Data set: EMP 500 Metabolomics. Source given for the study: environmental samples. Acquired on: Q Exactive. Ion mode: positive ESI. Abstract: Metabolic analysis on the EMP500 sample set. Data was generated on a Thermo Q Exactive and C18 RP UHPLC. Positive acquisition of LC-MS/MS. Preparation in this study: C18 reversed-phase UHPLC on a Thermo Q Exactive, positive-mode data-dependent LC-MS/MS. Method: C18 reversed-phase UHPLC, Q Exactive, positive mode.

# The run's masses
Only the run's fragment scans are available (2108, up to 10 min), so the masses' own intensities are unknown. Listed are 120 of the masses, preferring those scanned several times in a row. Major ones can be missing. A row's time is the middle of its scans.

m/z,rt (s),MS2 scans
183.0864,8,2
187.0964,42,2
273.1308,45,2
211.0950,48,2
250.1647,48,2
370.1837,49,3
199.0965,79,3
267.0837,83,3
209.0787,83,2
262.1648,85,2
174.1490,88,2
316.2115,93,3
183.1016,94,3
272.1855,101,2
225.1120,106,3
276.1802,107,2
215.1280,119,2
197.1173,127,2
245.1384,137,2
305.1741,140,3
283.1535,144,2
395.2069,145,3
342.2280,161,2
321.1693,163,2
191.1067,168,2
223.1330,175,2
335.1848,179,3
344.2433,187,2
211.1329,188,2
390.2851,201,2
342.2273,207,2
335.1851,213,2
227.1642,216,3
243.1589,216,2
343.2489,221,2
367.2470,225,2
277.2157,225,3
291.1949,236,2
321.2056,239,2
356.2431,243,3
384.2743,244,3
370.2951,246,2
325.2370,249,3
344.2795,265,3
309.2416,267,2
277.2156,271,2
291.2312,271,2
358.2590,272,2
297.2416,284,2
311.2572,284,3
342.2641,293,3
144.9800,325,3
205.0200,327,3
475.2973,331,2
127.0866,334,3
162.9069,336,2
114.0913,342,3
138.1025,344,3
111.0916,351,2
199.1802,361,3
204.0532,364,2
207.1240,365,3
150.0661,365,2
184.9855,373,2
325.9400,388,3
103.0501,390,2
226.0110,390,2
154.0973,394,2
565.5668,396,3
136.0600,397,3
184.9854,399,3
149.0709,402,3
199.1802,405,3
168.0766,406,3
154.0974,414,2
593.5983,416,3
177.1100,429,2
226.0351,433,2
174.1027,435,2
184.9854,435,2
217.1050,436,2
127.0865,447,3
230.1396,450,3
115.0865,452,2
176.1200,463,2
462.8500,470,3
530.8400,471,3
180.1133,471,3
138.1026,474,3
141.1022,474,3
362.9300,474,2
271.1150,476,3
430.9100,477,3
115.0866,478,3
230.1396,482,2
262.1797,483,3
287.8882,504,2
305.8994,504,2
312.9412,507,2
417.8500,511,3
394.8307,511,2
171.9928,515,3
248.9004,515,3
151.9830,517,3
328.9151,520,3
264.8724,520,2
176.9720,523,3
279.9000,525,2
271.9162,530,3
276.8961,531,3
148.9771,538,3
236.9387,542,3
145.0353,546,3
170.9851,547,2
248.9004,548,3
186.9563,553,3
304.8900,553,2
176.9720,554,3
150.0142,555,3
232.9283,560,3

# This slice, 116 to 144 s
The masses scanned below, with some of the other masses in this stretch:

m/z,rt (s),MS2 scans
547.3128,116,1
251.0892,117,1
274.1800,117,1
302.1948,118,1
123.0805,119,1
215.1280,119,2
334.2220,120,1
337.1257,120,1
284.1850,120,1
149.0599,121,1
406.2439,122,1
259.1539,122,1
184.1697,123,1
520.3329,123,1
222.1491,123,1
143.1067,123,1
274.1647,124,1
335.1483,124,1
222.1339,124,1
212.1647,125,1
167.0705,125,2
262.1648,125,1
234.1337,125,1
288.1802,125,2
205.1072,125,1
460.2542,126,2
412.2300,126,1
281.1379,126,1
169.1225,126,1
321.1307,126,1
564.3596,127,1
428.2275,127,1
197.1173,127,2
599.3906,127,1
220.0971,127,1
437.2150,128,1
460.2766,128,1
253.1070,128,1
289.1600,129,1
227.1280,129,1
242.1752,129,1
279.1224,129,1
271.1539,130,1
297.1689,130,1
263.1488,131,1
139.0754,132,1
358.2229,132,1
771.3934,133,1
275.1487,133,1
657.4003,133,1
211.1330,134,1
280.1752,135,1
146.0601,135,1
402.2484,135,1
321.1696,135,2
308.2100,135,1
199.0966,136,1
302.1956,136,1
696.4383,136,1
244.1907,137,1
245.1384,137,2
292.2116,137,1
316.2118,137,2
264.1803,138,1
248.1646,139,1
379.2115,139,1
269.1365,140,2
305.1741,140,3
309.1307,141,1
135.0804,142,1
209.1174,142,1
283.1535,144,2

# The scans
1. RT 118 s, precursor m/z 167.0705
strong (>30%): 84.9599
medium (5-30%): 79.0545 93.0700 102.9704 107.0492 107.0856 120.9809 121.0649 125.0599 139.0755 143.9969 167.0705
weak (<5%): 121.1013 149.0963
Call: Losses from the precursor: CH2O2 to 121.0649, C2H2O3 to 93.0700. Assigned ions: 121.0649 C8H9O+, 107.0492 C7H7O+, 93.0700 C7H9+, 79.0545 C6H7+. Composition C9H11O3+; not identified further. Some main peaks are unassigned, so the spectrum may be mixed.

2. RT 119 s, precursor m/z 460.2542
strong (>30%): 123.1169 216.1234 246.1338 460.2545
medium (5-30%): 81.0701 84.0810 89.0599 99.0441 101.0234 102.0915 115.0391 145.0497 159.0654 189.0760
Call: Fragments: 246.1338 C11H20NO5+, 216.1234 C10H18NO4+. Likely formula C22H37NO9 ([M+H]+, ion C22H38NO9+).
Ranked candidates for C22H37NO9 [M+H]+:
  COC(=O)CCC(=O)OC1CC(C)(C)N(CCOC(=O)CCC(=O)OCCO)C(C)(C)C1 (in silico): 0.20
  something else: 0.80

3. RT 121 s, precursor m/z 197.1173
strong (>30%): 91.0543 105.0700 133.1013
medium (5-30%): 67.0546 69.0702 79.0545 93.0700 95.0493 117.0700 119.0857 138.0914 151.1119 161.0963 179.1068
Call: Peaks explained: 179.1068 C11H15O2+, 161.0963 C11H13O+, 133.1013 C10H13+, 105.0700 C8H9+, 91.0543 C7H7+, 67.0546 C5H7+. Composition C11H17O3+; not identified further.

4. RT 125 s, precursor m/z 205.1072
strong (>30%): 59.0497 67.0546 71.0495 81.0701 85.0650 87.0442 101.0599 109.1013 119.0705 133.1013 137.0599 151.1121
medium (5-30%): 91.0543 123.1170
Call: Losses from the precursor: C6H10O4 to 59.0497. Peaks explained: 87.0442 C4H7O2+, 81.0701 C6H9+, 67.0546 C5H7+, 59.0497 C3H7O+. Likely formula C9H16O5 ([M+H]+, ion C9H17O5+).

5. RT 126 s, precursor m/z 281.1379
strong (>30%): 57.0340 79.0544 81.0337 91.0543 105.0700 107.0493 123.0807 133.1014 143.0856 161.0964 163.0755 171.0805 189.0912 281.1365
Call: Assigned product ions: 189.0912 C12H13O2+, 161.0964 C11H13O+, 91.0543 C7H7+. Composition C15H21O5+; not identified further.

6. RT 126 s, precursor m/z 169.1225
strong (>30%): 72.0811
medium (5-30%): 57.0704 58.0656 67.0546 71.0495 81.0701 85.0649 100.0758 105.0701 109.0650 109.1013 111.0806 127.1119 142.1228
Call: Losses from the precursor: C2H2O to 127.1119, C2H4O2 to 109.1013. Fragments: 127.1119 C8H15O+, 111.0806 C7H11O+, 109.1013 C8H13+, 81.0701 C6H9+, 71.0495 C4H7O+, 67.0546 C5H7+. Likely formula C10H16O2 ([M+H]+, ion C10H17O2+). Some main peaks are unassigned, so the spectrum may be mixed.

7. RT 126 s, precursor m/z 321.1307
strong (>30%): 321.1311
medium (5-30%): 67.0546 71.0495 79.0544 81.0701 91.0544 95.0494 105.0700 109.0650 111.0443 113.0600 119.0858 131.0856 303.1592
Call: Ion formula probably C15H22NaO6+. This scan alone may not settle the call.

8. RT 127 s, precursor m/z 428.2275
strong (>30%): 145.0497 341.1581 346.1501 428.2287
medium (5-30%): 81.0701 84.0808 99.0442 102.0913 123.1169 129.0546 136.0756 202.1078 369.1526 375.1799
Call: Low-mass fragments fit 123.1169 C9H15+, 84.0808 C5H10N+, 81.0701 C6H9+. Tentative formulas, best first: C21H34NO8+ 0.49.

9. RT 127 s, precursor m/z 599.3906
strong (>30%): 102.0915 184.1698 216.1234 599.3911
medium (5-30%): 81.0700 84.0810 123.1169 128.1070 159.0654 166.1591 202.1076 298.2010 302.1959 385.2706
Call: Low-mass fragments fit 166.1591 C11H20N+, 123.1169 C9H15+, 84.0810 C5H10N+, 81.0700 C6H9+. Tentative formulas, best first: C31H55N2O9+ 0.10.

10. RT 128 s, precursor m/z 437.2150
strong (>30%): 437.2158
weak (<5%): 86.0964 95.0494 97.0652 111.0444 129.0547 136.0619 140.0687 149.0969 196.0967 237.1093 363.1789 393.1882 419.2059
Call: Losses from the precursor: H2O to 419.2059. Low-mass fragments fit 149.0969 C10H13O+, 111.0444 C6H7O2+, 97.0652 C6H9O+, 95.0494 C6H7O+, 86.0964 C5H12N+.

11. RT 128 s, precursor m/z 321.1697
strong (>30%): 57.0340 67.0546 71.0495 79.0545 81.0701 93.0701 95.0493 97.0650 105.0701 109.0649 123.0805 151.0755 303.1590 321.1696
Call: Assigned ions: 303.1590 C18H23O4+, 151.0755 C9H11O2+, 123.0805 C8H11O+, 105.0701 C8H9+, 81.0701 C6H9+, 79.0545 C6H7+. Likely formula C18H24O5 ([M+H]+, ion C18H25O5+).

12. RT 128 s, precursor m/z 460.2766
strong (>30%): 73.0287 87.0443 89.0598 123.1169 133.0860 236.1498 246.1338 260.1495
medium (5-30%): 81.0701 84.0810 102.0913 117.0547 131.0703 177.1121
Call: Composition C19H42NO11+; not identified further. This scan alone may not settle the call.

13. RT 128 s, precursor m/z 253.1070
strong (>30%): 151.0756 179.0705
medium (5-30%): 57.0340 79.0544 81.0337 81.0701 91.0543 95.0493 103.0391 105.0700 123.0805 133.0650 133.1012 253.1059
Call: Assigned product ions: 179.0705 C10H11O3+, 151.0756 C9H11O2+. Likely formula C13H16O5 ([M+H]+, ion C13H17O5+).

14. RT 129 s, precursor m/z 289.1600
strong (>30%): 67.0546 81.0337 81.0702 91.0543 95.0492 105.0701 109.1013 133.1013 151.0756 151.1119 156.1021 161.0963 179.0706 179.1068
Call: Low-mass fragments fit 109.1013 C8H13+, 105.0701 C8H9+, 91.0543 C7H7+, 81.0702 C6H9+, 67.0546 C5H7+.

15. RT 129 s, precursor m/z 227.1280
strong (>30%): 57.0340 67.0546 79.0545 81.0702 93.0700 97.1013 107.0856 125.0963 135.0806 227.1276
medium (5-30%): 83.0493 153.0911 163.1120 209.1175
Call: Fragments: 125.0963 C8H13O+, 107.0856 C8H11+, 79.0545 C6H7+, 57.0340 C3H5O+. Composition C12H19O4+; not identified further.

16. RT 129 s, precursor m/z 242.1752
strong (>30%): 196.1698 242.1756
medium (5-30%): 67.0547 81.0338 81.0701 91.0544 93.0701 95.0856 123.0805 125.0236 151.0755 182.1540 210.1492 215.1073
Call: Losses from the precursor: CH4O to 210.1492, CH2O2 to 196.1698, C2H4O2 to 182.1540. Peaks explained: 196.1698 C12H22NO+, 125.0236 C6H5O3+, 123.0805 C8H11O+, 95.0856 C7H11+, 81.0701 C6H9+, 81.0338 C5H5O+. Likely formula C13H23NO3 ([M+H]+, ion C13H24NO3+).

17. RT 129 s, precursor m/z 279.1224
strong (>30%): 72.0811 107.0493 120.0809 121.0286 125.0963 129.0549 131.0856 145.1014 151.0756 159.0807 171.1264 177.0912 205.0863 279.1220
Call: Low-mass fragments fit 145.1014 C11H13+, 131.0856 C10H11+, 129.0549 C6H9O3+, 120.0809 C8H10N+, 72.0811 C4H10N+.

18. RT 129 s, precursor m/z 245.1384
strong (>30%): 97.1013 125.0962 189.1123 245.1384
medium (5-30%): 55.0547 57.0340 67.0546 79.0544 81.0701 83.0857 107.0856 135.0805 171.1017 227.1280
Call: Assigned ions: 189.1123 C9H17O4+, 125.0962 C8H13O+, 97.1013 C7H13+, 83.0857 C6H11+. Composition C12H21O5+; not identified further.

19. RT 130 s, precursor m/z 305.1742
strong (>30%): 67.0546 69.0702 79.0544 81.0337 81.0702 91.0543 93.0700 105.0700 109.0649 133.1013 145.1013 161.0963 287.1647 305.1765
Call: Assigned product ions: 91.0543 C7H7+, 81.0337 C5H5O+, 69.0702 C5H9+. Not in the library, but it fragments like 4-Androsten-11beta-ol-3,17-dione (CC12CC(O)C3C(CCC4=CC(=O)CCC43C)C1CCC2=O) offset by +1.9793 = +O -CH2. Formula C18H24O4, [M+H]+. The link is tentative.

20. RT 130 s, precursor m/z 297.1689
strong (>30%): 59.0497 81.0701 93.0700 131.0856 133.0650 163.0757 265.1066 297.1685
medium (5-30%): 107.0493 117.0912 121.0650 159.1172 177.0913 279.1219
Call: Peaks explained: 133.0650 C9H9O+, 59.0497 C3H7O+. Likely formula C16H24O5 ([M+H]+, ion C16H25O5+).

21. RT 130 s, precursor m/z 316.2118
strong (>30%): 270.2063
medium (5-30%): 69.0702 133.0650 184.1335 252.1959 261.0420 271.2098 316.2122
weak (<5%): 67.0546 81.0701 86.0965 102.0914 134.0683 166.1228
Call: Losses from the precursor: CH2O2 to 270.2063, CH2O2 + H2O to 252.1959. Peaks explained: 270.2063 C15H28NO3+, 252.1959 C15H26NO2+, 184.1335 C10H18NO2+, 133.0650 C9H9O+, 86.0965 C5H12N+, 69.0702 C5H9+. Likely formula C16H29NO5 ([M+H]+, ion C16H30NO5+).

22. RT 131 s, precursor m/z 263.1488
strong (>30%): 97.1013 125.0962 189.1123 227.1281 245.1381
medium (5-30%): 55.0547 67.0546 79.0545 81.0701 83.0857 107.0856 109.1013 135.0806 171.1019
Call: The precursor loses H4O2 (two waters) to 227.1281, C3H6O2 (methyl acetate or propionic acid) to 189.1123. Level 3: C12H22O6 | [M+H]+ | MG 9:1;O2 or isomer. The places of the oxygens and of any double bond are not determined.

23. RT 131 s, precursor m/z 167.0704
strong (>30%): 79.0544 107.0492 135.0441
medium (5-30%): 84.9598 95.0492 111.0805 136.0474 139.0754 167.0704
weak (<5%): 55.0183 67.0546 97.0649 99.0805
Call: Fragments: 135.0441 C8H7O2+, 107.0492 C7H7O+, 79.0544 C6H7+. Composition C9H11O3+; not identified further.

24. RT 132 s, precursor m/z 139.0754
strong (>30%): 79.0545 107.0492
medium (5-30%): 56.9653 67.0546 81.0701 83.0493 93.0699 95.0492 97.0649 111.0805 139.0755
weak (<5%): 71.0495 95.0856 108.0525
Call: Losses from the precursor: CH4O to 107.0492, C2H4O2 to 79.0545. Peaks explained: 107.0492 C7H7O+, 79.0545 C6H7+. Likely formula C8H10O2 ([M+H]+, ion C8H11O2+).

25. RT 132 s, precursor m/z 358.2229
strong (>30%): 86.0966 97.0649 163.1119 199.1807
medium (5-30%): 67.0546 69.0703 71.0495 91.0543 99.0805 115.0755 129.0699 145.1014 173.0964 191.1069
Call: Peaks explained: 163.1119 C11H15O+, 97.0649 C6H9O+, 86.0966 C5H12N+. Ion formula probably C18H32NO6+.

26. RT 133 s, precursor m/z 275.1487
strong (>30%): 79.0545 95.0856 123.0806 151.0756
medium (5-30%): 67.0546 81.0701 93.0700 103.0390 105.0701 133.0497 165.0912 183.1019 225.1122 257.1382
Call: Fragment formulas: 151.0756 C9H11O2+, 123.0806 C8H11O+. Likely formula C13H22O6 ([M+H]+, ion C13H23O6+).

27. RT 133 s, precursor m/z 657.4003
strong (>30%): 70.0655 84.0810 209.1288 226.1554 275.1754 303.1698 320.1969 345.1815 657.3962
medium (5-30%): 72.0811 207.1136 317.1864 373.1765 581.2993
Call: Low-mass fragments fit 84.0810 C5H10N+, 72.0811 C4H10N+, 70.0655 C4H8N+.

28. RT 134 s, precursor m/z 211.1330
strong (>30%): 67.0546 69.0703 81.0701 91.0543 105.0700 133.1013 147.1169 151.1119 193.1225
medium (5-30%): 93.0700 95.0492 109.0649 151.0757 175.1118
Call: Neutral losses: C2H4O2 (acetic acid) to 151.1119. Level 2: Jasmonic acid | C12H18O3 | [M+H]+ | CCC=CCC1C(=O)CCC1CC(=O)O

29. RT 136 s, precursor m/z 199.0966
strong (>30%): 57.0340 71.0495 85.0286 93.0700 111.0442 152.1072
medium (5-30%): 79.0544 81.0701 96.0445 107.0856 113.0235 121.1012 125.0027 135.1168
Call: Assigned product ions: 113.0235 C5H5O3+, 111.0442 C6H7O2+, 93.0700 C7H9+, 85.0286 C4H5O2+, 71.0495 C4H7O+, 57.0340 C3H5O+. Likely formula C10H14O4 ([M+H]+, ion C10H15O4+).

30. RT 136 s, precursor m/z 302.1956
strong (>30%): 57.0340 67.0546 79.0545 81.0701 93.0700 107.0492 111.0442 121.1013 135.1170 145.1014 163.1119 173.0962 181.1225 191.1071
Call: Fragment formulas: 173.0962 C12H13O+, 163.1119 C11H15O+, 145.1014 C11H13+, 135.1170 C10H15+, 121.1013 C9H13+, 107.0492 C7H7O+. Ion formula probably C15H28NO5+.

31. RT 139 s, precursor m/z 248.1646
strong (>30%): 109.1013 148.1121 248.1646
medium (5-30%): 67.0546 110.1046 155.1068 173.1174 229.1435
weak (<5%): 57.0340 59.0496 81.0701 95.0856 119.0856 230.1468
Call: Ion formula probably C15H22NO2+. Another ion of the same compound would help confirm this.

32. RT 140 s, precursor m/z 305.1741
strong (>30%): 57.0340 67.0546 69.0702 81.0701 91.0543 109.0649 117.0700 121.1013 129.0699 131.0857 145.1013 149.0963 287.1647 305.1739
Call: Assigned product ions: 131.0857 C10H11+, 81.0701 C6H9+, 57.0340 C3H5O+. Composition C18H25O4+; not identified further.

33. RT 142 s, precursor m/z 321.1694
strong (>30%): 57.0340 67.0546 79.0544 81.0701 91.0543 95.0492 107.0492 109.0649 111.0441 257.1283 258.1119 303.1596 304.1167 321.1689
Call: Losses from the precursor: H2O to 303.1596. Fragments: 109.0649 C7H9O+, 95.0492 C6H7O+, 81.0701 C6H9+, 79.0544 C6H7+. Likely formula C18H24O5 ([M+H]+, ion C18H25O5+).

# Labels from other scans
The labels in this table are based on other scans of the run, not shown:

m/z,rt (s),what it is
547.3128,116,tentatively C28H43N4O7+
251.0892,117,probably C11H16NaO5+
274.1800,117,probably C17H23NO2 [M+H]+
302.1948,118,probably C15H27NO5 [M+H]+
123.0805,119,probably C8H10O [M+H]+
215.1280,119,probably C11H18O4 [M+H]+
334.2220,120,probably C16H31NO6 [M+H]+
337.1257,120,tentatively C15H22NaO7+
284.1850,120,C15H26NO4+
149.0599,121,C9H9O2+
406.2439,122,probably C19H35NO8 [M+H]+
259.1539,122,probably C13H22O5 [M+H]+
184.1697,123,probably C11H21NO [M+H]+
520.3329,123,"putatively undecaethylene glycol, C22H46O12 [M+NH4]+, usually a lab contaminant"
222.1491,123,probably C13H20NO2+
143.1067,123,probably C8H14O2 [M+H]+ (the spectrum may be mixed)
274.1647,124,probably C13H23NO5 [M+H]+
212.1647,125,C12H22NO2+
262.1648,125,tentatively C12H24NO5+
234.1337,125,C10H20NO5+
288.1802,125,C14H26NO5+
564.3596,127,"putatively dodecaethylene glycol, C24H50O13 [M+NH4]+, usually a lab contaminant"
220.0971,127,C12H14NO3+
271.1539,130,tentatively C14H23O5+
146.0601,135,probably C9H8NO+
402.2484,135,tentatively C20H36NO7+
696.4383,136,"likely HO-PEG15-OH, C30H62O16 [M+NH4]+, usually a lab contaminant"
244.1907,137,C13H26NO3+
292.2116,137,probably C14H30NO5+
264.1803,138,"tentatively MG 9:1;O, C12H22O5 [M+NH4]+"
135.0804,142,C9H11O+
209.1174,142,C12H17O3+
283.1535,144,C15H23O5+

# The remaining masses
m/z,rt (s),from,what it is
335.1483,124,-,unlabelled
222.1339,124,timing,probably [M+NH4]+ of the molecule that gives 205.1072 (C9H16O5)
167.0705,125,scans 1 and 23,probably C9H11O3+ (the spectrum may be mixed)
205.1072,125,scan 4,probably C9H16O5 [M+H]+
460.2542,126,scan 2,probably C22H37NO9 [M+H]+
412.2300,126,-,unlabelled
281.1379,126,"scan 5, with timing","C15H21O5+, though it may just be [M+Na]+ of the molecule that gives 259.1539 (C13H22O5)"
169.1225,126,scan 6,probably C10H16O2 [M+H]+ (the spectrum may be mixed)
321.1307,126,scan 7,tentatively C15H22NaO6+
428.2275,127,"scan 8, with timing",probably [M+Na]+ of the molecule that gives 406.2439 (C19H35NO8)
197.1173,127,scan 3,C11H17O3+
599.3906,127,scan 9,unlabelled
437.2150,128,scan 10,unlabelled
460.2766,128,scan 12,probably C19H42NO11+
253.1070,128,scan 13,probably C13H16O5 [M+H]+
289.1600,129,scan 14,unlabelled
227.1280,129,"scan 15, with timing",probably [M+H-2H2O]+ of the molecule that gives 263.1488 (tentatively MG 9:1;O2 or an isomer)
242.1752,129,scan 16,probably C13H23NO3 [M+H]+
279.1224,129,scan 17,unlabelled
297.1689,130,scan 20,probably C16H24O5 [M+H]+
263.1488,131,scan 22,"tentatively MG 9:1;O2 or an isomer, C12H22O6 [M+H]+"
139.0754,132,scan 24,probably C8H10O2 [M+H]+
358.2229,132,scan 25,tentatively C18H32NO6+
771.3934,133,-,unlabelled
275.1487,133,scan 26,probably C13H22O6 [M+H]+
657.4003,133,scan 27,unlabelled
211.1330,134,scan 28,"putatively Jasmonic acid, C12H18O3 [M+H]+"
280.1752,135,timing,probably [M+NH4]+ of the molecule that gives 263.1488 (tentatively MG 9:1;O2 or an isomer)
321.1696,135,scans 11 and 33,probably C18H24O5 [M+H]+
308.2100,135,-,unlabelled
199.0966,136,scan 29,probably C10H14O4 [M+H]+
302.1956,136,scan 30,tentatively C15H28NO5+
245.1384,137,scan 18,C12H21O5+
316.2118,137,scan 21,probably C16H29NO5 [M+H]+
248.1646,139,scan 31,tentatively C15H22NO2+
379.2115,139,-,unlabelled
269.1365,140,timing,probably [M+Na]+ of the molecule that gives 264.1803 (tentatively MG 9:1;O)
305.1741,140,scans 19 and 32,probably C18H24O4 [M+H]+
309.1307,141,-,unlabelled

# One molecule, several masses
- At 122 s, 2 masses probably come from one molecule, C19H35NO8: 406.2439 [M+H]+ and 428.2275 [M+Na]+.
- At 125 s, 2 masses probably come from one molecule, C9H16O5: 205.1072 [M+H]+ and 222.1339 [M+NH4]+.
- At 131 s, 3 masses probably come from one molecule, tentatively MG 9:1;O2 or an isomer (C12H22O6): 263.1488 [M+H]+, 280.1752 [M+NH4]+ and 227.1280 [M+H-2H2O]+.
- At 138 s, 2 masses probably come from one molecule, tentatively MG 9:1;O (C12H22O5): 264.1803 [M+NH4]+ and 269.1365 [M+Na]+.